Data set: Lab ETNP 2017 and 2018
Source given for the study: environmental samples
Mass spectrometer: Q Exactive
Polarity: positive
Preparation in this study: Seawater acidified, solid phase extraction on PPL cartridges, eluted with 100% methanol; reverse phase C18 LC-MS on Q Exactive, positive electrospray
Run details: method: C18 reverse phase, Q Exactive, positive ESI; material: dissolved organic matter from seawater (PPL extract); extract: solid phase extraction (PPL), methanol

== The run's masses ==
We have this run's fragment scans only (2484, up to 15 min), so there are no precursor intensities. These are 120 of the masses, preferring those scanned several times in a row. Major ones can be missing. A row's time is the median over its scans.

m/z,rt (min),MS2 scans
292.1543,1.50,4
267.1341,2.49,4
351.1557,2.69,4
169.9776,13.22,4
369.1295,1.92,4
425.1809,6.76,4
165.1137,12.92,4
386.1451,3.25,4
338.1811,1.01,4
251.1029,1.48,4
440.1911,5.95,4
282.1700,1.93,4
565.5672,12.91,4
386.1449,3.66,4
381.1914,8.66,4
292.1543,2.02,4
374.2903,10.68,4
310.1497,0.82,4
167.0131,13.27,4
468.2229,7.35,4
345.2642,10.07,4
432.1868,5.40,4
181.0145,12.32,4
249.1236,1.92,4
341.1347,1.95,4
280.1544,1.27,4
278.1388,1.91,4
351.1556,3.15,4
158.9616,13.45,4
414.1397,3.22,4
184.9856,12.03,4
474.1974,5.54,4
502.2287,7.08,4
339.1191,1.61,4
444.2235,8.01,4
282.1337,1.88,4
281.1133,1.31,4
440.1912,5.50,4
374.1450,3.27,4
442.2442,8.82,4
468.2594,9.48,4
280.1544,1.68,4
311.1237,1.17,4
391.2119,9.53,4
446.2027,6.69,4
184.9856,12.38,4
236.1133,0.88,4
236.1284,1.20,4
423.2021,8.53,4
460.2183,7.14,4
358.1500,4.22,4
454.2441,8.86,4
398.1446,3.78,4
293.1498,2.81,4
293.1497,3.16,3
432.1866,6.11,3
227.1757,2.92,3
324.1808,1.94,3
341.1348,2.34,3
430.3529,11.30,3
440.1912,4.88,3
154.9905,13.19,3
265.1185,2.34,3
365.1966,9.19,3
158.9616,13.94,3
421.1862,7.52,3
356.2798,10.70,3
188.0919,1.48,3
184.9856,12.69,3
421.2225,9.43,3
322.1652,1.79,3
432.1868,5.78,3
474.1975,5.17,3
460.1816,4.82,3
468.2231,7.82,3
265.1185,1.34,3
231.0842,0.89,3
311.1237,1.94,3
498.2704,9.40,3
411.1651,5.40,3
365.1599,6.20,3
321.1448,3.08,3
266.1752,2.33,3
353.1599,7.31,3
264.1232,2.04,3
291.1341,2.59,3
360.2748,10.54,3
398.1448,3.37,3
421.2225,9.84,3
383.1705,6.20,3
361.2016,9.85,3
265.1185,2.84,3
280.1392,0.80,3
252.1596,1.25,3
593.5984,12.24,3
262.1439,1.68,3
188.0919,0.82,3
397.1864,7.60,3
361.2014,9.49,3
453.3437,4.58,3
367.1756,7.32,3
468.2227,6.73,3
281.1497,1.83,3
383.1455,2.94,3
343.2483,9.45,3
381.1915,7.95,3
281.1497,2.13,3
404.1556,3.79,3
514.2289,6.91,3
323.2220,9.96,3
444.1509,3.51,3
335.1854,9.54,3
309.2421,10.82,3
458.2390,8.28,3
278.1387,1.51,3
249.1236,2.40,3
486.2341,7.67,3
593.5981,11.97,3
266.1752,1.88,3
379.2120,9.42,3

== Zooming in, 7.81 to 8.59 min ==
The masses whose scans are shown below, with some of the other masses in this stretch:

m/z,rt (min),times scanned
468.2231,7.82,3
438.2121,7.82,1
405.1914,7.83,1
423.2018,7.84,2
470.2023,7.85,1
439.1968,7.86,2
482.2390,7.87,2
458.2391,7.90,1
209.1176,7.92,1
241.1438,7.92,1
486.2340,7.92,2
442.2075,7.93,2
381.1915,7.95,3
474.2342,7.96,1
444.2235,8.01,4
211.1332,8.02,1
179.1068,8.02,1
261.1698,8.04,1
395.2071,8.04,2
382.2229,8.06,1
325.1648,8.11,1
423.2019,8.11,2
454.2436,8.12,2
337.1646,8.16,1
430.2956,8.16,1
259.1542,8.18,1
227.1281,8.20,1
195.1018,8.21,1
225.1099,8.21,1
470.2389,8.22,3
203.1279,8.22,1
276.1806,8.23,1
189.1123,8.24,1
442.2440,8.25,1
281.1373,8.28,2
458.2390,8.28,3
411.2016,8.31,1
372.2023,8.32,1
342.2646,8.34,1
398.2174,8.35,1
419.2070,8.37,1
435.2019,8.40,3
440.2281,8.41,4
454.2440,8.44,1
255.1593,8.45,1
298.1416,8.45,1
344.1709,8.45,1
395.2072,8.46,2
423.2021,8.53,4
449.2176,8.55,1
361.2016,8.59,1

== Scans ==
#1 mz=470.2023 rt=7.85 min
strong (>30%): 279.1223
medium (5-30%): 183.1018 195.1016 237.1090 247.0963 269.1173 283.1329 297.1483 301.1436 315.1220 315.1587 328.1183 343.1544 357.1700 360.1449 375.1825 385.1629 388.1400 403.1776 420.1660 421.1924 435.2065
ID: Composition C22H32NO10+; not identified further. A better scan would help confirm this. Confidence 0.95.
Fragment ions: 183.1018 C10H15O3+; 195.1016 C11H15O3+; 247.0963 C14H15O4+; 279.1223 C15H19O5+; 297.1483 C19H21O3+; 301.1436 C18H21O4+; 315.1587 C19H23O4+; 343.1544 C20H23O5+; 357.1700 C21H25O5+; 360.1449 C19H22NO6+; 388.1400 C20H22NO7+; 420.1660 C21H26NO8+

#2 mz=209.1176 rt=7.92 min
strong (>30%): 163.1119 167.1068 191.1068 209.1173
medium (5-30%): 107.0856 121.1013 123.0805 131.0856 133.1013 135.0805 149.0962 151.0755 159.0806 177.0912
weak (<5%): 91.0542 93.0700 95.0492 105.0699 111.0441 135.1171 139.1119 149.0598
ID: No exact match. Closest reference: 1-acetyl-2,4-dimethoxybenzene, COc1ccc(C(C)=O)c(OC)c1 ([M+H]+ 181.0859), shifted by +28.0313 (+C2H4). Ion C12H17O3+, neutral C12H16O3. The formula is firmer than the structure.
Fragment ions: 91.0542 C7H7+; 93.0700 C7H9+; 95.0492 C6H7O+; 105.0699 C8H9+; 107.0856 C8H11+; 121.1013 C9H13+ loss of C3H4O3; 123.0805 C8H11O+ loss of C4H6O2; 131.0856 C10H11+ loss of C2H6O3; 133.1013 C10H13+ loss of C2H4O3; 135.0805 C9H11O+ loss of C3H6O2; 135.1171 C10H15+ loss of C2H2O3; 149.0962 C10H13O+ loss of C2H4O2; 151.0755 C9H11O2+ loss of C3H6O; 159.0806 C11H11O+; 163.1119 C11H15O+ loss of CH2O2; 167.1068 C10H15O2+ loss of C2H2O; 191.1068 C12H15O2+ loss of H2O; 209.1173 C12H17O3+ (precursor)

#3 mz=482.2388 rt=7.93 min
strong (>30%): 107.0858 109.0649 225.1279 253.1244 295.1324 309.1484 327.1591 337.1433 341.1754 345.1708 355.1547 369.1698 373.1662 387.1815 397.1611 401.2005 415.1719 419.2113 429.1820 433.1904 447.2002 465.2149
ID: Composition C24H36NO9+; not identified further. Confidence 1.00.
Fragment ions: 107.0858 C8H11+; 109.0649 C7H9O+; 225.1279 C16H17O+; 337.1433 C21H21O4+; 341.1754 C21H25O4+; 345.1708 C20H25O5+; 355.1547 C21H23O5+; 369.1698 C22H25O5+; 373.1662 C21H25O6+; 387.1815 C22H27O6+; 447.2002 C24H31O8+ loss of H2O + NH3

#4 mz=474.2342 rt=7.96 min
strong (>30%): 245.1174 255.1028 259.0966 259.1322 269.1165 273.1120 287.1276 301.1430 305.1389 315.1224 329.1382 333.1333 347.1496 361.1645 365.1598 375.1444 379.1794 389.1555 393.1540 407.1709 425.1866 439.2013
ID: Composition C22H36NO10+; not identified further. Confidence 0.97.
Fragment ions: 245.1174 C15H17O3+; 255.1028 C16H15O3+; 259.0966 C15H15O4+; 259.1322 C16H19O3+; 329.1382 C19H21O5+; 347.1496 C19H23O6+; 361.1645 C20H25O6+; 365.1598 C19H25O7+; 375.1444 C20H23O7+; 393.1540 C20H25O8+; 407.1709 C21H27O8+

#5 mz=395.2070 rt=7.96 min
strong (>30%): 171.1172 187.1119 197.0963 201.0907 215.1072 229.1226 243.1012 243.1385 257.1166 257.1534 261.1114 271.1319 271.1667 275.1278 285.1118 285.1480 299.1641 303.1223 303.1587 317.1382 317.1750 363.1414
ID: Likely calcium adduct ion: CaC18H33N3O4+. Confidence 0.60.

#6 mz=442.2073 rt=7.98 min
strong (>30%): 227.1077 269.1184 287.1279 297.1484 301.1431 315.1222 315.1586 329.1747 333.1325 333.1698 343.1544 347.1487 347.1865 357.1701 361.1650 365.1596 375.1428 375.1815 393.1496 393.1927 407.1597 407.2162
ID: Likely formula C21H28O9 ([M+NH4]+, ion C21H32NO9+). Confidence 0.97.
Fragment ions: 227.1077 C15H15O2+; 297.1484 C19H21O3+; 301.1431 C18H21O4+; 315.1222 C18H19O5+; 315.1586 C19H23O4+; 329.1747 C20H25O4+; 333.1325 C18H21O6+; 333.1698 C19H25O5+; 343.1544 C20H23O5+; 347.1487 C19H23O6+; 347.1865 C20H27O5+ loss of CH5NO4; 361.1650 C20H25O6+; 365.1596 C19H25O7+ loss of C2H7NO2; 375.1428 C20H23O7+

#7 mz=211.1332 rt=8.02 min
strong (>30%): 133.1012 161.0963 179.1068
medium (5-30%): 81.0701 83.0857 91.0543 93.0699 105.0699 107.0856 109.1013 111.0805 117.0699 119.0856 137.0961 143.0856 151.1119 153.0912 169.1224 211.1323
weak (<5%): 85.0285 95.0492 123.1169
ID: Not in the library, but it fragments like Methyl jasmonate (CCC=CCC1C(=O)CCC1CC(=O)OC) offset by -14.0157 = -CH2. So [M+H]+ of C12H18O3. Treat the relationship as a lead only.
Fragment ions: 81.0701 C6H9+; 83.0857 C6H11+; 91.0543 C7H7+; 93.0699 C7H9+; 95.0492 C6H7O+; 105.0699 C8H9+; 107.0856 C8H11+; 109.1013 C8H13+; 111.0805 C7H11O+; 117.0699 C9H9+; 119.0856 C9H11+ loss of C3H8O3; 123.1169 C9H15+ loss of C3H4O3; 133.1012 C10H13+ loss of C2H6O3; 137.0961 C9H13O+ loss of C3H6O2; 151.1119 C10H15O+ loss of C2H4O2; 161.0963 C11H13O+; 179.1068 C11H15O2+ loss of CH4O; 211.1323 C12H19O3+ (precursor)

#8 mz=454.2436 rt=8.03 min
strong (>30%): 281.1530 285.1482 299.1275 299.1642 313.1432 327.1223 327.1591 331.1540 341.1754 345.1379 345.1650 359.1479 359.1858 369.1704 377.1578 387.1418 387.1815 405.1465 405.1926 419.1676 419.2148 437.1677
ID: Composition C23H36NO8+; not identified further.

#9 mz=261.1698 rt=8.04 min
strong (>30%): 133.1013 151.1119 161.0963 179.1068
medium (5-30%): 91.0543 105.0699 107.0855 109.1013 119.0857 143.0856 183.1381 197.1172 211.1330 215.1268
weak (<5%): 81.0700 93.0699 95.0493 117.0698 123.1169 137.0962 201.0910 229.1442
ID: Likely formula C13H24O5 ([M+H]+, ion C13H25O5+). Confidence 1.00.
Fragment ions: 91.0543 C7H7+; 93.0699 C7H9+; 105.0699 C8H9+; 107.0855 C8H11+; 109.1013 C8H13+; 119.0857 C9H11+; 133.1013 C10H13+; 143.0856 C11H11+; 151.1119 C10H15O+; 161.0963 C11H13O+; 179.1068 C11H15O2+; 183.1381 C11H19O2+ loss of C2H6O3; 197.1172 C11H17O3+; 211.1330 C12H19O3+; 215.1268 C11H19O4+ loss of C2H6O; 229.1442 C12H21O4+ loss of CH4O

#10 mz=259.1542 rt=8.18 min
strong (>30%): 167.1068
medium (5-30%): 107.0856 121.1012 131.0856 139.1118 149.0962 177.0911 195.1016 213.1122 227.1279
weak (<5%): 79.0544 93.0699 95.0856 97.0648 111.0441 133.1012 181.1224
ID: Tentatively dimethyl 4-oxoundecanedioate, COC(=O)CCCCCCC(=O)CCC(=O)OC or a related isomer (C13H22O5, [M+H]+). Confidence 0.51.
Possible structures for C13H22O5 [M+H]+ (probability): dimethyl 4-oxoundecanedioate, COC(=O)CCCCCCC(=O)CCC(=O)OC: 0.14; not listed: 0.86
Fragment ions: 95.0856 C7H11+; 107.0856 C8H11+; 111.0441 C6H7O2+; 121.1012 C9H13+; 131.0856 C10H11+; 139.1118 C9H15O+; 149.0962 C10H13O+; 167.1068 C10H15O2+ loss of C3H8O3; 177.0911 C11H13O2+; 181.1224 C11H17O2+ loss of C2H6O3; 195.1016 C11H15O3+; 213.1122 C11H17O4+ loss of C2H6O; 227.1279 C12H19O4+ loss of CH4O

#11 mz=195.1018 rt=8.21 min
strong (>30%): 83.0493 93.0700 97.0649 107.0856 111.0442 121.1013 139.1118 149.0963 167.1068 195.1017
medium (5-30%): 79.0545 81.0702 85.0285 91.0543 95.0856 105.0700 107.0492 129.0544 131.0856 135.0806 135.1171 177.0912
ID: Composition C11H15O3+; not identified further. Confidence 1.00.
Fragment ions: 79.0545 C6H7+; 81.0702 C6H9+; 83.0493 C5H7O+; 85.0285 C4H5O2+; 91.0543 C7H7+; 93.0700 C7H9+; 95.0856 C7H11+; 97.0649 C6H9O+ loss of C5H6O2; 105.0700 C8H9+ loss of C3H6O3; 107.0492 C7H7O+ loss of C4H8O2; 107.0856 C8H11+ loss of C3H4O3; 111.0442 C6H7O2+ loss of C5H8O; 121.1013 C9H13+ loss of C2H2O3; 129.0544 C6H9O3+ loss of C5H6; 131.0856 C10H11+ loss of CH2O2 + H2O; 135.0806 C9H11O+ loss of C2H4O2; 139.1118 C9H15O+ loss of C2O2; 149.0963 C10H13O+ loss of CH2O2; 167.1068 C10H15O2+ loss of CO; 177.0912 C11H13O2+ loss of H2O; 195.1017 C11H15O3+ (precursor)

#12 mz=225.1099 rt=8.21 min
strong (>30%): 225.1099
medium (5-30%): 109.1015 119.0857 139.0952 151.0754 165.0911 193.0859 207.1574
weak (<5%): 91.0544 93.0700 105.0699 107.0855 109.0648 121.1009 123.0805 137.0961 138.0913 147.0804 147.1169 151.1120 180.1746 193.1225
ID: Ion formula probably C10H18NaO4+. A better scan would help confirm this. Confidence 0.86.
Fragment ions: 91.0544 C7H7+; 93.0700 C7H9+; 105.0699 C8H9+; 107.0855 C8H11+; 109.0648 C7H9O+; 109.1015 C8H13+; 119.0857 C9H11+; 121.1009 C9H13+; 123.0805 C8H11O+; 137.0961 C9H13O+; 147.0804 C10H11O+; 151.0754 C9H11O2+; 151.1120 C10H15O+; 165.0911 C10H13O2+; 225.1099 C10H18NaO4+ (precursor)

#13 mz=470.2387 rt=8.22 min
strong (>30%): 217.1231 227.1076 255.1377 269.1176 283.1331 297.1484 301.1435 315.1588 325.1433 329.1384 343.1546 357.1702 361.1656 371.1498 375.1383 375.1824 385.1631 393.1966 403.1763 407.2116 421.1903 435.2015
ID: Likely formula C23H32O9 ([M+NH4]+, ion C23H36NO9+). Confidence 0.96.
Fragment ions: 217.1231 C14H17O2+; 227.1076 C15H15O2+; 255.1377 C17H19O2+; 325.1433 C20H21O4+; 343.1546 C20H23O5+; 357.1702 C21H25O5+; 361.1656 C20H25O6+; 371.1498 C21H23O6+; 385.1631 C22H25O6+; 403.1763 C22H27O7+; 435.2015 C23H31O8+ loss of H2O + NH3

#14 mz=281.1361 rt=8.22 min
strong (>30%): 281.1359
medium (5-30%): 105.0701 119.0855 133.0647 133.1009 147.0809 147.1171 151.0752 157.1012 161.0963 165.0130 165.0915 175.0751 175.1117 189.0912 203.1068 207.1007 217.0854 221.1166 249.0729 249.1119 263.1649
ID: Likely formula C13H22O5 ([M+Na]+, ion C13H22NaO5+). Another ion of the same compound would help confirm this. Confidence 0.91.
Fragment ions: 105.0701 C8H9+; 119.0855 C9H11+; 133.0647 C9H9O+; 133.1009 C10H13+; 147.0809 C10H11O+; 147.1171 C11H15+; 151.0752 C9H11O2+; 157.1012 C12H13+; 161.0963 C11H13O+; 165.0915 C10H13O2+; 175.0751 C11H11O2+; 175.1117 C12H15O+; 189.0912 C12H13O2+; 203.1068 C13H15O2+; 207.1007 C12H15O3+; 221.1166 C13H17O3+; 281.1359 C13H22NaO5+ (precursor)

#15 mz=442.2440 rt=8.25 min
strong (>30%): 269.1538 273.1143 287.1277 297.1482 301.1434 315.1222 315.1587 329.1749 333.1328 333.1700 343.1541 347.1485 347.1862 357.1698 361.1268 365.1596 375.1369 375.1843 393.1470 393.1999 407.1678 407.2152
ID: Likely formula C22H32O8 ([M+NH4]+, ion C22H36NO8+).

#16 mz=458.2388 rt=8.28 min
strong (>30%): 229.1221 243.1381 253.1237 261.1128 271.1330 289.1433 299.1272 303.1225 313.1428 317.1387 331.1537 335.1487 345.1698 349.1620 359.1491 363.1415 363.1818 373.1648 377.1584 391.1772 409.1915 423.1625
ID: Composition C22H36NO9+; not identified further.

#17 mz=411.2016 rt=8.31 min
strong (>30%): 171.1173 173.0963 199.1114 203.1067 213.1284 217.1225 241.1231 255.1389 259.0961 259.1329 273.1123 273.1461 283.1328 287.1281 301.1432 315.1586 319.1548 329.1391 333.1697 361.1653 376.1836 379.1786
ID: Likely formula C21H30O8 ([M+H]+, ion C21H31O8+). Confidence 0.94.
Fragment ions: 171.1173 C13H15+; 173.0963 C12H13O+; 199.1114 C14H15O+; 203.1067 C13H15O2+; 213.1284 C15H17O+; 217.1225 C14H17O2+; 259.1329 C16H19O3+; 283.1328 C18H19O3+; 301.1432 C18H21O4+; 315.1586 C19H23O4+; 319.1548 C18H23O5+ loss of C3H8O3; 329.1391 C19H21O5+; 333.1697 C19H25O5+ loss of C2H6O3; 361.1653 C20H25O6+

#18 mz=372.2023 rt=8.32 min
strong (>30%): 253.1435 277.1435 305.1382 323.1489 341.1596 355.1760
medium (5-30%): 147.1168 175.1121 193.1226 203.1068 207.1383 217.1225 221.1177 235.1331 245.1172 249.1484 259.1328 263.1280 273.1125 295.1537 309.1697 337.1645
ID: Likely formula C18H26O7 ([M+NH4]+, ion C18H30NO7+). Confidence 1.00.
Fragment ions: 147.1168 C11H15+; 175.1121 C12H15O+; 193.1226 C12H17O2+; 203.1068 C13H15O2+; 207.1383 C13H19O2+; 221.1177 C13H17O3+; 235.1331 C14H19O3+; 245.1172 C15H17O3+; 249.1484 C15H21O3+; 253.1435 C14H21O4+; 259.1328 C16H19O3+; 263.1280 C15H19O4+; 273.1125 C16H17O4+; 277.1435 C16H21O4+; 295.1537 C16H23O5+ loss of C2H7NO2; 305.1382 C17H21O5+; 309.1697 C17H25O5+ loss of CH5NO2; 323.1489 C17H23O6+; 337.1645 C18H25O6+ loss of H2O + NH3; 341.1596 C17H25O7+ loss of CH5N; 355.1760 C18H27O7+ loss of NH3

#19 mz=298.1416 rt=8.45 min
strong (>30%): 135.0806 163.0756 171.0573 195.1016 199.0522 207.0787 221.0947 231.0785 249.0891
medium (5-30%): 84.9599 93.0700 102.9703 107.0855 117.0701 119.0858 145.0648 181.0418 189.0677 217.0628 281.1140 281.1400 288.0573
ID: Ion formula probably C12H25ClNO5+. Confidence 0.84.
Fragment ions: 93.0700 C7H9+; 107.0855 C8H11+; 117.0701 C9H9+; 119.0858 C9H11+; 135.0806 C9H11O+; 145.0648 C10H9O+; 163.0756 C10H11O2+; 171.0573 C9H12ClO+; 181.0418 C10H10ClO+; 189.0677 C9H14ClO2+; 199.0522 C10H12ClO2+; 207.0787 C9H16ClO3+ loss of C3H9NO2; 217.0628 C10H14ClO3+; 221.0947 C10H18ClO3+ loss of C2H7NO2; 231.0785 C11H16ClO3+; 249.0891 C11H18ClO4+; 281.1140 C12H22ClO5+ loss of NH3

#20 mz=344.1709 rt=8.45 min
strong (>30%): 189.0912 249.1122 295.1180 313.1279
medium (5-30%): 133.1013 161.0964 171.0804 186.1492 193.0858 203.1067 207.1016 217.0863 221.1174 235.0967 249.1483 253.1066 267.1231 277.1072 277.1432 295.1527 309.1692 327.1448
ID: Composition C16H26NO7+; not identified further. Confidence 1.00.
Fragment ions: 133.1013 C10H13+; 161.0964 C11H13O+; 171.0804 C12H11O+; 186.1492 C10H20NO2+; 189.0912 C12H13O2+; 193.0858 C11H13O3+; 203.1067 C13H15O2+; 207.1016 C12H15O3+; 217.0863 C13H13O3+; 221.1174 C13H17O3+; 235.0967 C13H15O4+; 249.1122 C14H17O4+; 249.1483 C15H21O3+ loss of CH5NO4; 253.1066 C13H17O5+ loss of C3H9NO2; 267.1231 C14H19O5+ loss of C2H7NO2; 277.1072 C15H17O5+; 295.1180 C15H19O6+; 313.1279 C15H21O7+ loss of CH5N; 327.1448 C16H23O7+ loss of NH3

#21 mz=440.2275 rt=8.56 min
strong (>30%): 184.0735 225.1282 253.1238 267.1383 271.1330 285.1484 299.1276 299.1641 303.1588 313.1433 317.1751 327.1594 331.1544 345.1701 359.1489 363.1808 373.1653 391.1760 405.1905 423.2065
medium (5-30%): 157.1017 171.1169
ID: Losses from the precursor: H2O + NH3 to 405.1905. Small ions: 171.1169 C13H15+, 157.1017 C12H13+.

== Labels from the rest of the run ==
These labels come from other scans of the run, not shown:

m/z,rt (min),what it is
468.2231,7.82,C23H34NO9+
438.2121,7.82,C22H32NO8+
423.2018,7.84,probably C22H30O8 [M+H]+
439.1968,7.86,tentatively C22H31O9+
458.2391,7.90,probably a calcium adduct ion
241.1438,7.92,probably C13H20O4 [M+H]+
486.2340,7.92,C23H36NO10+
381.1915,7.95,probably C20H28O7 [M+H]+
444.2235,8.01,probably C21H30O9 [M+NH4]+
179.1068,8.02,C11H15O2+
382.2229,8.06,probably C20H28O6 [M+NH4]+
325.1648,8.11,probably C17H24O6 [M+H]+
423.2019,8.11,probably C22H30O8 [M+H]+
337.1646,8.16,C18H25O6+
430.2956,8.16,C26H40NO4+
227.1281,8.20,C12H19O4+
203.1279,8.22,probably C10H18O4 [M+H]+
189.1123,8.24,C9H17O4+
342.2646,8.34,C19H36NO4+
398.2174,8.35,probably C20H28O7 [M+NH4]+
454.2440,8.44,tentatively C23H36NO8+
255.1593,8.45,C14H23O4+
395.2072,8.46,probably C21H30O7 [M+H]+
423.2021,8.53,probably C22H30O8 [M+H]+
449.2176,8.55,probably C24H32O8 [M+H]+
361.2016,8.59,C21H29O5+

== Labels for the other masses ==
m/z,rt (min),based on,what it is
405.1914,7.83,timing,probably [M+H-H2O]+ of the molecule that gives 423.2018 (C22H30O8)
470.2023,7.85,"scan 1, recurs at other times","probably C22H32NO10+ (perhaps background, or a peak's tail)"
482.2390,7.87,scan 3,C24H36NO9+
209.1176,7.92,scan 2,probably C12H16O3 [M+H]+
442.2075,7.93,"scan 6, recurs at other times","probably C21H28O9 [M+NH4]+ (perhaps background, or a peak's tail)"
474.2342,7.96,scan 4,C22H36NO10+
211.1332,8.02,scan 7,probably C12H18O3 [M+H]+
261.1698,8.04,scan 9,probably C13H24O5 [M+H]+
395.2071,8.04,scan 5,probably a calcium adduct ion
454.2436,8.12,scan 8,probably C23H36NO8+
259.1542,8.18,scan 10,"tentatively dimethyl 4-oxoundecanedioate or an isomer, C13H22O5 [M+H]+"
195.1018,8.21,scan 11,C11H15O3+
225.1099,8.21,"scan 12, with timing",probably [M+Na]+ of the molecule that gives 203.1279 (C10H18O4)
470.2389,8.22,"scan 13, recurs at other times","probably C23H32O9 [M+NH4]+ (perhaps background, or a peak's tail)"
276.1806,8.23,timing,probably [M+NH4]+ of the molecule that gives 259.1542 (tentatively dimethyl 4-oxoundecanedioate or an isomer)
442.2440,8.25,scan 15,probably C22H32O8 [M+NH4]+
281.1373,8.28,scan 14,probably C13H22O5 [M+Na]+
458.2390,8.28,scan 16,probably C22H36NO9+
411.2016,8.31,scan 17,probably C21H30O8 [M+H]+
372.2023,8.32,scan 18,probably C18H26O7 [M+NH4]+
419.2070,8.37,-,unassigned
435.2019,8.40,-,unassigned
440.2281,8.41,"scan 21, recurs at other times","unassigned (perhaps background, or a peak's tail)"
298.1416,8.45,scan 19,tentatively C12H25ClNO5+
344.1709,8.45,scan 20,C16H26NO7+

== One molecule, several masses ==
- At 7.84 min, 2 masses probably come from one molecule, C22H30O8: 423.2018 [M+H]+ and 405.1914 [M+H-H2O]+.
- At 8.18 min, 2 masses probably come from one molecule, tentatively dimethyl 4-oxoundecanedioate or an isomer (C13H22O5): 259.1542 [M+H]+ and 276.1806 [M+NH4]+.
- At 8.22 min, 2 masses probably come from one molecule, C10H18O4: 203.1279 [M+H]+ and 225.1099 [M+Na]+.